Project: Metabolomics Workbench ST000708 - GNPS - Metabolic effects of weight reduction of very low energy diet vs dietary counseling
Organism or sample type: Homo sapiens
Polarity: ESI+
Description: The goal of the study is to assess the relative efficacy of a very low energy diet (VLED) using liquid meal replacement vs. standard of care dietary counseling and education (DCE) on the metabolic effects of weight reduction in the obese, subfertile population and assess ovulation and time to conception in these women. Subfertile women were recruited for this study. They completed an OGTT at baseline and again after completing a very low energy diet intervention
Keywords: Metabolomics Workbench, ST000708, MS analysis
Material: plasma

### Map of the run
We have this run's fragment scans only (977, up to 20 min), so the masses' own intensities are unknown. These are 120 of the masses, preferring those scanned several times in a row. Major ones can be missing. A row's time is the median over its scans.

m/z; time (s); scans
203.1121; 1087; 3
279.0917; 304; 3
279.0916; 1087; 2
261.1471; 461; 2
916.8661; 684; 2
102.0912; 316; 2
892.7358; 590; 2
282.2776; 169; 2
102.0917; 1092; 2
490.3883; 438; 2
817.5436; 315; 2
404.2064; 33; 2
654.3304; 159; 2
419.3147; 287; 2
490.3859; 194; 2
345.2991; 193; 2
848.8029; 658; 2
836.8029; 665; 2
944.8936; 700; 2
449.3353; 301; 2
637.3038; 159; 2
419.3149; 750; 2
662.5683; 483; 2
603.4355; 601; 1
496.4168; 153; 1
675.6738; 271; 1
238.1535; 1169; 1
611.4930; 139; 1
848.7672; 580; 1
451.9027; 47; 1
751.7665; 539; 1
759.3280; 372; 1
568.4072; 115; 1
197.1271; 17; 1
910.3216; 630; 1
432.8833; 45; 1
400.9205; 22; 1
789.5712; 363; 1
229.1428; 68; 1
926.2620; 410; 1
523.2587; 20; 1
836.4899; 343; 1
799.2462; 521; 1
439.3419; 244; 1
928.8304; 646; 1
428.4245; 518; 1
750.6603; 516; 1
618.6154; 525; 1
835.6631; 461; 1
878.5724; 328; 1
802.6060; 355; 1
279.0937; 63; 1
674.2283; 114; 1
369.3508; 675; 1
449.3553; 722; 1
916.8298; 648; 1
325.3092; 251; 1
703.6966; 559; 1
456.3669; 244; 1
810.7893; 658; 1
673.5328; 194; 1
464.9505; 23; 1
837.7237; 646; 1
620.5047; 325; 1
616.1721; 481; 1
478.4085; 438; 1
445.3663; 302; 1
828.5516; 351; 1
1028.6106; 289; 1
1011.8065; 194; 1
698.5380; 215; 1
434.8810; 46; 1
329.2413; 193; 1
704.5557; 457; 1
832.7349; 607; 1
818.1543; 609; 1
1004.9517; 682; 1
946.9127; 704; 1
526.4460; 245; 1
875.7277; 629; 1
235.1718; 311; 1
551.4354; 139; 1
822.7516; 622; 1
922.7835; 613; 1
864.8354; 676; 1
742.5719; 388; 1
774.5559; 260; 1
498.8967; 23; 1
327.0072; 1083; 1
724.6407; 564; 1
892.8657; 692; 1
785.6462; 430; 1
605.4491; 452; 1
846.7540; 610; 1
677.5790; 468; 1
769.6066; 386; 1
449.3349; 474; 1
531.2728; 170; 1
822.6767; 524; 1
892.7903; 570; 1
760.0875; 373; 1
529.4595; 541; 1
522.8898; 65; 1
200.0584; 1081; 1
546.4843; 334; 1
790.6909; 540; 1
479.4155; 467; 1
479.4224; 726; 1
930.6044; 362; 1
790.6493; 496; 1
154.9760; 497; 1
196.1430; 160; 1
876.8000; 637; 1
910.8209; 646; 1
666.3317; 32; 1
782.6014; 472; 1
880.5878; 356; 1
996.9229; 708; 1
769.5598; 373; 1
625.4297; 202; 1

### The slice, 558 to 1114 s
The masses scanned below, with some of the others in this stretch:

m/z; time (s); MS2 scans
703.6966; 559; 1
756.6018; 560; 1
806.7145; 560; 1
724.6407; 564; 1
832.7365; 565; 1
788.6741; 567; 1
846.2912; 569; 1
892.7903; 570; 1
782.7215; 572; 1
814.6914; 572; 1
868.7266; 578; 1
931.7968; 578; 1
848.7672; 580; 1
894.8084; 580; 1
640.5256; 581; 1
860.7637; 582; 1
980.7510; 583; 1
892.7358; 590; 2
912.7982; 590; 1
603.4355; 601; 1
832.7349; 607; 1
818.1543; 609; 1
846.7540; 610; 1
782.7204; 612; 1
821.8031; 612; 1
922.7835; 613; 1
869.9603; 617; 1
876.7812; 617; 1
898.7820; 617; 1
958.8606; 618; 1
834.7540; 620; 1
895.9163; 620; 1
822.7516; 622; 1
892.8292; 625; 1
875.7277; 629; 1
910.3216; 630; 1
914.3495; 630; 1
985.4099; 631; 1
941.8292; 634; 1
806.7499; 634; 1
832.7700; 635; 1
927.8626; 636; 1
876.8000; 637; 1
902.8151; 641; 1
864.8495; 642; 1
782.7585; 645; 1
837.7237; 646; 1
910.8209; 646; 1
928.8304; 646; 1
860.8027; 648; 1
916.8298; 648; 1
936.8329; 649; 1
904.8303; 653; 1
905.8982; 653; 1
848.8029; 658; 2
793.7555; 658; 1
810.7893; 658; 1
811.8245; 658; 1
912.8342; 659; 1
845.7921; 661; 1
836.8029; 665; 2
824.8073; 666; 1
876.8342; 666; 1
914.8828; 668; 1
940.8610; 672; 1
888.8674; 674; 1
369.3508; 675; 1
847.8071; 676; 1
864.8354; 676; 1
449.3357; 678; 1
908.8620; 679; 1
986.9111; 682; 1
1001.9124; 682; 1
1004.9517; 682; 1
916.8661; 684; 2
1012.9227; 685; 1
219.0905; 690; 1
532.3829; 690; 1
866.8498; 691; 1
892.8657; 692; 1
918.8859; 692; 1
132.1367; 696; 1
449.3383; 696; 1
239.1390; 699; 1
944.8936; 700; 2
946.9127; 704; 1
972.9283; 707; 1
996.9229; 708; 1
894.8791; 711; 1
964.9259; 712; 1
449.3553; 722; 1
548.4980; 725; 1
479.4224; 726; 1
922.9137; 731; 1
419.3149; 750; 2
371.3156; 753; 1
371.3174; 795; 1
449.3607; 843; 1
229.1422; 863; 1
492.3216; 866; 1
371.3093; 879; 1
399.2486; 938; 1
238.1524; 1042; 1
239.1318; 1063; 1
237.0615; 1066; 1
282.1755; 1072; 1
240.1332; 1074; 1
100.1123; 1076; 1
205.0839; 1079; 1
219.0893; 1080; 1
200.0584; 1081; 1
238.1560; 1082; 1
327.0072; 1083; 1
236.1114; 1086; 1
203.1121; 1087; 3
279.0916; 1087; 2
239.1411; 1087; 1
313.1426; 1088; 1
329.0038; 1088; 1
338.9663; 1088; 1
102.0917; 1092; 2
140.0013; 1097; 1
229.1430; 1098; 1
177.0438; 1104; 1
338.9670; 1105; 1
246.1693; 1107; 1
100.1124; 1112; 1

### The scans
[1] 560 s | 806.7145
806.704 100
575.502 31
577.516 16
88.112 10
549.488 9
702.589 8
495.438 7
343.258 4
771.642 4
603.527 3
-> Composition C50H96NO6+; not identified further. Confidence 0.97. Class: Glycerolipids.
Peak assignments:
495.438 C31H59O4+
549.488 C35H65O4+
575.502 C37H67O4+
577.516 C37H69O4+

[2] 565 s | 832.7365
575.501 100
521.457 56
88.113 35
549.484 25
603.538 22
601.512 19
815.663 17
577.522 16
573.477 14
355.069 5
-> Composition C52H98NO6+; not identified further. Confidence 0.97.
Peak assignments:
521.457 C33H61O4+
549.484 C35H65O4+
573.477 C36H63NO4+•
575.501 C37H67O4+

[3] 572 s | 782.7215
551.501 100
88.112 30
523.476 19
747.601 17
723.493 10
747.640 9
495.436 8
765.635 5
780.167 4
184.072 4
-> Composition C48H96NO6+; not identified further. Confidence 0.99. Class: Glycerolipids.
Peak assignments:
551.501 C35H67O4+

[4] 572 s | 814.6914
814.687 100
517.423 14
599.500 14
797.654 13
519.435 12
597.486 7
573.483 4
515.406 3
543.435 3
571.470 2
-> Composition C51H92NO6+; not identified further. Confidence 0.97. Class: Glycerolipids.
Peak assignments:
515.406 C33H55O4+
517.423 C33H57O4+
571.470 C37H63O4+
573.483 C37H65O4+
597.486 C39H65O4+
599.500 C39H67O4+
814.687 C51H92NO6+ precursor

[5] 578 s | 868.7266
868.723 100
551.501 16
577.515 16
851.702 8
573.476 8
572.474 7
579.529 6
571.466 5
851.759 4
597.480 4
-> Best ion formula, uncertain: C55H96NO6+. The selected precursor is its M+2 isotope peak. Confidence 0.79.

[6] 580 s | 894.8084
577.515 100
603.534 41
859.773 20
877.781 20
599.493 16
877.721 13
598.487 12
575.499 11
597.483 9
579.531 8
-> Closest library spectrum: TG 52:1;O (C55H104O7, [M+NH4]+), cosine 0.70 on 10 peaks; too weak to name it. Mass differences fit NH3 to 877.781, H2O + NH3 to 859.773.

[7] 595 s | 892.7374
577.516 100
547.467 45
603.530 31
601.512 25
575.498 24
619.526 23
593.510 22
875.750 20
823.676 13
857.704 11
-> Lipid: TG 54:8 (C57H94O6, [M+NH4]+).
Peak assignments:
577.516 C37H69O4+
593.510 C37H69O5+
603.530 C39H71O4+
619.526 C39H71O5+
823.676 C53H91O6+
857.704 C57H93O5+

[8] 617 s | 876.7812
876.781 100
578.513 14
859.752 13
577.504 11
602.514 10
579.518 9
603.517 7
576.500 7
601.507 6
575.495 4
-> Mass differences fit NH3 to 859.752.

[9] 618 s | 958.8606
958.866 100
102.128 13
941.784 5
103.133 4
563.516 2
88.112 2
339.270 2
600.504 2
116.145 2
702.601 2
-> Low-mass fragments fit 102.128 C6H16N+, 88.112 C5H14N+.

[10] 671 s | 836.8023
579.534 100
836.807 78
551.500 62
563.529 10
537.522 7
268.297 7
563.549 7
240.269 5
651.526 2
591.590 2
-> Ion C53H106NO5+, likely [M+NH4]+ of C53H102O5; structure open. Confidence 0.95. Class: Glycerolipids.
Peak assignments:
240.269 C16H34N+
537.522 C35H69O3+
551.500 C35H67O4+
579.534 C37H71O4+
836.807 C53H106NO5+ precursor

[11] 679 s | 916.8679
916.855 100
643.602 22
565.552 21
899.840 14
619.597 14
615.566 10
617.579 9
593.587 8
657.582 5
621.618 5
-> Ion C59H114NO5+, likely [M+NH4]+ of C59H110O5; structure open. Confidence 0.90. Class: Glycerolipids.
Peak assignments:
565.552 C37H73O3+
593.587 C39H77O3+
615.566 C41H75O3+
619.597 C41H79O3+
621.618 C41H81O3+
643.602 C43H79O3+
899.840 C59H111O5+

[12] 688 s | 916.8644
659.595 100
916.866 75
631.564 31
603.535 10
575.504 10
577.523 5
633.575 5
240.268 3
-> Ion C59H114NO5+, likely [M+NH4]+ of C59H110O5; structure open. Confidence 0.87. Class: Glycerolipids.
Peak assignments:
575.504 C37H67O4+
603.535 C39H71O4+
631.564 C41H75O4+
659.595 C43H79O4+
916.866 C59H114NO5+ precursor

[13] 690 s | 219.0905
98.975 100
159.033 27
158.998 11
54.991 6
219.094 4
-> Likely metal adduct ion. Confidence 0.71.

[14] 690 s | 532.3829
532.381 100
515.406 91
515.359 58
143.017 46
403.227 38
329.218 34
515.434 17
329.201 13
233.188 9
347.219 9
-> Best ion formula, uncertain: C28H54NO8+.

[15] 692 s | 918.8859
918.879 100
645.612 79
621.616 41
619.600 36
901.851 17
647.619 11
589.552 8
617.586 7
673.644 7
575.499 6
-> Composition C59H116NO5+; not identified further. Confidence 0.99. Class: Glycerolipids.
Peak assignments:
589.552 C39H73O3+
617.586 C41H77O3+
619.600 C41H79O3+
621.616 C41H81O3+
673.644 C45H85O3+
901.851 C59H113O5+
918.879 C59H116NO5+ precursor

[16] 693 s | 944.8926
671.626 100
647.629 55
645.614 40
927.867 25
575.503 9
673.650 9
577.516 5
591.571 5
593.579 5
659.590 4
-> Best ion formula, uncertain: C61H118NO5+. Confidence 0.89. Class: Glycerolipids.
Peak assignments:
575.503 C37H67O4+
577.516 C37H69O4+
591.571 C39H75O3+
645.614 C43H81O3+
647.629 C43H83O3+
673.650 C45H85O3+
927.867 C61H115O5+

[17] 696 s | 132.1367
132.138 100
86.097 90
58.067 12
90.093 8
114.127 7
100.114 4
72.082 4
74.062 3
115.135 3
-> Low-mass fragments fit 114.127 C7H16N+, 86.097 C5H12N+. Commonly read as 86.097 (leucine or isoleucine immonium), though other structures fit.

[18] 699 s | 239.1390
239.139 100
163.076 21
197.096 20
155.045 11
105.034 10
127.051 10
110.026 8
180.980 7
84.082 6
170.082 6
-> Low-mass fragments fit 170.082 C8H12NO3+.

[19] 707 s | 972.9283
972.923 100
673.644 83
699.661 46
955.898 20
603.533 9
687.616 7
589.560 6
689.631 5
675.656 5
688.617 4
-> Best ion formula, uncertain: C63H122NO5+. Another ion of the same compound would help confirm this. Confidence 0.60.
Peak assignments:
603.533 C39H71O4+
673.644 C45H85O3+
699.661 C47H87O3+
955.898 C63H119O5+
972.923 C63H122NO5+ precursor

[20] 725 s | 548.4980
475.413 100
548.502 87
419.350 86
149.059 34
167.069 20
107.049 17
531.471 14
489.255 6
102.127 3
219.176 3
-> Likely Irganox 1076, CCCCCCCCCCCCCCCCCCOC(=O)CCc1cc(C(C)(C)C)c(O)c(C(C)(C)C)c1 or a close isomer (C35H62O3, [M+NH4]+). Confidence 0.87.
Peak assignments:
107.049 C7H7O+
149.059 C9H9O2+
167.069 C9H11O3+
419.350 C27H47O3+
475.413 C31H55O3+
548.502 C35H66NO3+ precursor
Ranked candidates for C35H62O3 [M+NH4]+:
Irganox 1076, CCCCCCCCCCCCCCCCCCOC(=O)CCc1cc(C(C)(C)C)c(O)c(C(C)(C)C)c1: 39%
octadecyl 3-(2,3-ditert-butyl-4-hydroxyphenyl)propanoate, CCCCCCCCCCCCCCCCCCOC(=O)CCc1ccc(O)c(C(C)(C)C)c1C(C)(C)C: 3%
other: 58%

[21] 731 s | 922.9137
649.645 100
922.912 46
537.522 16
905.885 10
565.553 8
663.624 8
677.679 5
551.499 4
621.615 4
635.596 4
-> Best ion formula, uncertain: C59H120NO5+.
Peak assignments:
537.522 C35H69O3+
565.553 C37H73O3+
621.615 C41H81O3+
649.645 C43H85O3+
677.679 C45H89O3+
905.885 C59H117O5+
922.912 C59H120NO5+ precursor

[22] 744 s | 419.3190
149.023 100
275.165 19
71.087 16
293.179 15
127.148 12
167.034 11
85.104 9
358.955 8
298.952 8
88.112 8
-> Low-mass fragments fit 127.148 C9H19+, 88.112 C5H14N+.

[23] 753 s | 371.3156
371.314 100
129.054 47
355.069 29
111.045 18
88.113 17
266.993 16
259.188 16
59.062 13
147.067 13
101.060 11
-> Ion C22H43O4+, likely [M+H]+ of C22H42O4; structure open.

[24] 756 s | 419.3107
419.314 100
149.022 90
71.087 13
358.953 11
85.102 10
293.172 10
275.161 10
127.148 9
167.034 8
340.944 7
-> Low-mass fragments fit 127.148 C9H19+, 85.102 C6H13+.

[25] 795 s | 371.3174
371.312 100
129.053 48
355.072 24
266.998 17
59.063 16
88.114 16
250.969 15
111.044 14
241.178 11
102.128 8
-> Ion C22H43O4+, likely [M+H]+ of C22H42O4; structure open.

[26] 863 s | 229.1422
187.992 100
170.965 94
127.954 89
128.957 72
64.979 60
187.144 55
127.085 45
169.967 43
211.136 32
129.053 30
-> Best ion formula, uncertain: C12H21O4+. The call may need more than this one scan. Much of the strong signal is not assigned to this ion.

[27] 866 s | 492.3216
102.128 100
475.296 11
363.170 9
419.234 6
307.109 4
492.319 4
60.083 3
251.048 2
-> Formula candidates: C28H47NO4P+ 0.56; C30H42N3O3+ 0.39. Assuming C28H47NO4P+: fragment formulas: 475.296 C28H44O4P+, 419.234 C24H36O4P+, 363.170 C20H28O4P+. Mass differences fit NH3 to 475.296.

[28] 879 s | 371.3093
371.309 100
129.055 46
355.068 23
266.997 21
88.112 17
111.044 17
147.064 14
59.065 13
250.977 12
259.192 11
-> Low-mass fragments fit 129.055 C6H9O3+, 111.044 C6H7O2+, 88.112 C5H14N+.

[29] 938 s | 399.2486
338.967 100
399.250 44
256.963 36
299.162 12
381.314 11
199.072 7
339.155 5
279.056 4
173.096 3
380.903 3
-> Best ion formula, uncertain: C18H40O7P+. Much of the strong signal is not assigned to this ion.

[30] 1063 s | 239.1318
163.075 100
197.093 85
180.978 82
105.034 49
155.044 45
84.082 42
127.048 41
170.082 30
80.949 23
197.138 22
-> Unknown.

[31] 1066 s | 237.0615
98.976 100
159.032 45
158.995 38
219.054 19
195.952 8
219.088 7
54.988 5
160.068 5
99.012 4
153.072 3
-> Likely metal adduct ion. Confidence 0.56.

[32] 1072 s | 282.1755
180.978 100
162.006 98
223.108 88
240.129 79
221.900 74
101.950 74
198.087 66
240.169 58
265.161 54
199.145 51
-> Mass differences fit C3H6 to 240.129.

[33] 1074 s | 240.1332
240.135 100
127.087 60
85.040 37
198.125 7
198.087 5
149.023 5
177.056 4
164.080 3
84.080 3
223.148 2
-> Best ion formula, uncertain: C11H18N3O3+. Confidence 0.59.
Peak assignments:
84.080 C5H10N+
85.040 C3H5N2O+
127.087 C6H11N2O+
198.087 C8H12N3O3+
240.135 C11H18N3O3+ precursor

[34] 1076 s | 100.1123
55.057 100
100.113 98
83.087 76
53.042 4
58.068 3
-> Composition C6H14N+; not identified further.

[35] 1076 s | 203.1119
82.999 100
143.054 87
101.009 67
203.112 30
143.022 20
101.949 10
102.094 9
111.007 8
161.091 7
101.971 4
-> Low-mass fragments fit 161.091 C6H13N2O3+.

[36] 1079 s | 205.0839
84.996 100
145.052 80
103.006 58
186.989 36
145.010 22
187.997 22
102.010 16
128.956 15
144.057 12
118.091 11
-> Reads as calcium adduct ion (CaC6H17N2O3+). Confidence 0.74.

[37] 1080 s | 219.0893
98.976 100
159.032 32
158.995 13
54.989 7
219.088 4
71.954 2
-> Likely metal adduct ion. Confidence 0.71.

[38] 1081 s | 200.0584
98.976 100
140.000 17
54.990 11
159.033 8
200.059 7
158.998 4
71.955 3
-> Reads as calcium adduct ion (CaC7H14NO3+). Confidence 0.58.

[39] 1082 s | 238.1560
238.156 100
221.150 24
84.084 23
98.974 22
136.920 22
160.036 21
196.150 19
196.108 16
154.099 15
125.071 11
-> Low-mass fragments fit 125.071 C6H9N2O+.

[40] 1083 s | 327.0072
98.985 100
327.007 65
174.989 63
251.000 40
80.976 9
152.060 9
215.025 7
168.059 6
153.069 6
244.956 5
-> Composition C9H19Cl3O4P+; not identified further. This scan alone may not settle the call.

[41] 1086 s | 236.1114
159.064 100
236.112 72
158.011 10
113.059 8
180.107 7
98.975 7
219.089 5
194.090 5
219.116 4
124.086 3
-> Likely triacetin, CC(=O)OCC(COC(C)=O)OC(C)=O or a close isomer (C9H14O6, [M+NH4]+). Confidence 0.79.
Peak assignments:
113.059 C6H9O2+
159.064 C7H11O4+
236.112 C9H18NO6+ precursor
Ranked candidates for C9H14O6 [M+NH4]+:
triacetin, CC(=O)OCC(COC(C)=O)OC(C)=O: 40%
other: 60%

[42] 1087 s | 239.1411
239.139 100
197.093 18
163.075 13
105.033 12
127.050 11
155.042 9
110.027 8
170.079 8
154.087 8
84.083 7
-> Unknown.

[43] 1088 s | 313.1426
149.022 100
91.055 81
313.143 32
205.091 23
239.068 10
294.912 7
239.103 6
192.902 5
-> Composition C19H21O4+; not identified further. This scan alone may not settle the call.

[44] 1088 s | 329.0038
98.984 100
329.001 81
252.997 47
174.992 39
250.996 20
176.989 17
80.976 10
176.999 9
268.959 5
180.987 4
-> Best ion formula, uncertain: C9H19Cl3O4P+. The selected precursor is its M+2 isotope peak. Confidence 0.61.

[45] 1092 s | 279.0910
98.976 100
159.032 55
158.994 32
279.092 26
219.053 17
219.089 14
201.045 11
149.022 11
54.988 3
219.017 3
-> Likely metal adduct ion. Confidence 0.62.

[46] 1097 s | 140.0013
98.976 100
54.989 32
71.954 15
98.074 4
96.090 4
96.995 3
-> Likely inorganic or metal-containing ion. Confidence 0.80.

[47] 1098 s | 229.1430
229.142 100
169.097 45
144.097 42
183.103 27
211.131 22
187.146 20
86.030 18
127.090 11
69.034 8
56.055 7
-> Best ion formula, uncertain: C12H21O4+. Another ion of the same compound would help confirm this.

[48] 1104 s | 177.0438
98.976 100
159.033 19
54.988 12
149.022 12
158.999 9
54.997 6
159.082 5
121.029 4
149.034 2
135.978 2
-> Likely metal adduct ion. Confidence 0.84.

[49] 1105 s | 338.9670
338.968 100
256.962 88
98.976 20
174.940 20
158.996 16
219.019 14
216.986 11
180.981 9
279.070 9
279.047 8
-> Likely inorganic or metal-containing ion. Confidence 0.80.

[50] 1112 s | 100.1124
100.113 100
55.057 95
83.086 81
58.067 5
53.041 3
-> Composition C6H14N+; not identified further.

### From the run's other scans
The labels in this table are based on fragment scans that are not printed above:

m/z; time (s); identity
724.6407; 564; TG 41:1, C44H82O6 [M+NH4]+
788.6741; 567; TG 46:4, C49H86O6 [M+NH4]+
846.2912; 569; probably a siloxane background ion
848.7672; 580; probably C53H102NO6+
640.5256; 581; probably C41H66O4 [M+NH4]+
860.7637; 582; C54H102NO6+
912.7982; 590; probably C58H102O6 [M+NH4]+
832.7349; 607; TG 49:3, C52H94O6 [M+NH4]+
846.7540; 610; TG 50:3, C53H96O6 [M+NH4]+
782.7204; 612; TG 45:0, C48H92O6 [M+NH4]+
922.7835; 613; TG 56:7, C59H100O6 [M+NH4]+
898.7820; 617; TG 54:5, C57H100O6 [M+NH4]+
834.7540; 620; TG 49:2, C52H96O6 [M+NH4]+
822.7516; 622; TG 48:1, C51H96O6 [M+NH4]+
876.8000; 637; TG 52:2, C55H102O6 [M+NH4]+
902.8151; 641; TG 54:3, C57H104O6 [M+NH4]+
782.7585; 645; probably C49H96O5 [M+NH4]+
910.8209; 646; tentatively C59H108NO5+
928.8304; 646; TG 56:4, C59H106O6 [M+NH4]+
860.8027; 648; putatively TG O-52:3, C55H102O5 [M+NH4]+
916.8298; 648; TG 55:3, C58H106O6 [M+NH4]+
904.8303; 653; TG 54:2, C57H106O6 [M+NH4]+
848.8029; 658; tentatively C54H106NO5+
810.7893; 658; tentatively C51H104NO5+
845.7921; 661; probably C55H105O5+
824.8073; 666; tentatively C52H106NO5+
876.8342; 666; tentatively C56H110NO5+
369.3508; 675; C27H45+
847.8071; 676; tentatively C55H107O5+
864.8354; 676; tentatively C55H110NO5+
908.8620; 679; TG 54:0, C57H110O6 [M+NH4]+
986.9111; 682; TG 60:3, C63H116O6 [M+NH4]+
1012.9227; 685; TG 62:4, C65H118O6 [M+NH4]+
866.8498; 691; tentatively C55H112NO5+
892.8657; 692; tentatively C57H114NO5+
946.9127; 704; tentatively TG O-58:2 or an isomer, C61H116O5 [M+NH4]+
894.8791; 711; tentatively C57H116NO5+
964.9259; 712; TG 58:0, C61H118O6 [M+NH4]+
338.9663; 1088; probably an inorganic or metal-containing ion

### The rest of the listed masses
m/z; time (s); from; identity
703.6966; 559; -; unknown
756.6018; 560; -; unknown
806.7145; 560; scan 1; C50H96NO6+
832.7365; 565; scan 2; C52H98NO6+
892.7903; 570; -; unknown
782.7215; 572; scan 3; C48H96NO6+
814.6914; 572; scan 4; C51H92NO6+
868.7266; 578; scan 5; perhaps an isotope peak of C55H96NO6+
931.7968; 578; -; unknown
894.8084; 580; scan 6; unknown
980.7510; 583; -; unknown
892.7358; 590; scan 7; TG 54:8, C57H94O6 [M+NH4]+
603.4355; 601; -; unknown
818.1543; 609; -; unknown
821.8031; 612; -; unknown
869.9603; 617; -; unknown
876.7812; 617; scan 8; unknown
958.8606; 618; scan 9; unknown
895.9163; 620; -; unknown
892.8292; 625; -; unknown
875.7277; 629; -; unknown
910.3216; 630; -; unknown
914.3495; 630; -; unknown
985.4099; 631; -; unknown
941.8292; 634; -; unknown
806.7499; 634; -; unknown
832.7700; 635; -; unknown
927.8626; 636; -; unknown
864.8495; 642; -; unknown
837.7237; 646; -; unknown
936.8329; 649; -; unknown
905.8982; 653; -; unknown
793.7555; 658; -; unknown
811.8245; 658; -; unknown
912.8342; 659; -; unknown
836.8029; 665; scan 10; probably C53H102O5 [M+NH4]+
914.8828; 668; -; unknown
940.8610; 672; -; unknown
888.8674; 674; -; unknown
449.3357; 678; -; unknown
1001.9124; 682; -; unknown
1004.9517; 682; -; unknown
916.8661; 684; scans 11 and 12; probably C59H110O5 [M+NH4]+
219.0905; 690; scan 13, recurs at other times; probably a metal adduct ion (perhaps background, or a peak's tail)
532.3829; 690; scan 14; tentatively C28H54NO8+
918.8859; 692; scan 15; C59H116NO5+
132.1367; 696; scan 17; unknown
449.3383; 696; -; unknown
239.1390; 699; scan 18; unknown
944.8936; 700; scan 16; tentatively C61H118NO5+
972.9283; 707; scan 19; tentatively C63H122NO5+
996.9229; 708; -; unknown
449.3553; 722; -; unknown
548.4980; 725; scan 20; likely Irganox 1076 or an isomer, C35H62O3 [M+NH4]+, usually a lab contaminant
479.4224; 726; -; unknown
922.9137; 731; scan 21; tentatively C59H120NO5+
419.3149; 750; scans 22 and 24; unknown
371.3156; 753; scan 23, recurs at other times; probably C22H42O4 [M+H]+ (perhaps background, or a peak's tail)
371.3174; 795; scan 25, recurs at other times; probably C22H42O4 [M+H]+ (perhaps background, or a peak's tail)
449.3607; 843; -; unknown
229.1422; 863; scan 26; tentatively C12H21O4+ (the spectrum may be mixed)
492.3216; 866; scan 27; unknown
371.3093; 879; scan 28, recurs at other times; unknown (perhaps background, or a peak's tail)
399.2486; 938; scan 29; tentatively C18H40O7P+ (the spectrum may be mixed)
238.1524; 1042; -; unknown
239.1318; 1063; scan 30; unknown
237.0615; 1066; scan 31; probably a metal adduct ion
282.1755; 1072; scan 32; unknown
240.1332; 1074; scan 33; tentatively C11H18N3O3+
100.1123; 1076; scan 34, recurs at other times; probably C6H14N+ (perhaps background, or a peak's tail)
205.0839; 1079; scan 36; probably a calcium adduct ion
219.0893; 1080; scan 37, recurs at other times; probably a metal adduct ion (perhaps background, or a peak's tail)
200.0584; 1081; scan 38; probably a calcium adduct ion
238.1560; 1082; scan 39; unknown
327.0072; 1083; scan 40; probably C9H19Cl3O4P+
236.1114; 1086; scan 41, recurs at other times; likely triacetin or an isomer, C9H14O6 [M+NH4]+ (perhaps background, or a peak's tail)
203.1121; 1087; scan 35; unknown
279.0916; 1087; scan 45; probably a metal adduct ion
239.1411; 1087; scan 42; unknown
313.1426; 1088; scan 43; probably C19H21O4+
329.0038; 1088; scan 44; perhaps an isotope peak of C9H19Cl3O4P+
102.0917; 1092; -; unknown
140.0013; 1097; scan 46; probably an inorganic or metal-containing ion
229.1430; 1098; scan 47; tentatively C12H21O4+
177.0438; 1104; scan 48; probably a metal adduct ion
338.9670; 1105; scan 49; probably an inorganic or metal-containing ion
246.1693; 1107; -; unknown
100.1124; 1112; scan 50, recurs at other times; probably C6H14N+ (perhaps background, or a peak's tail)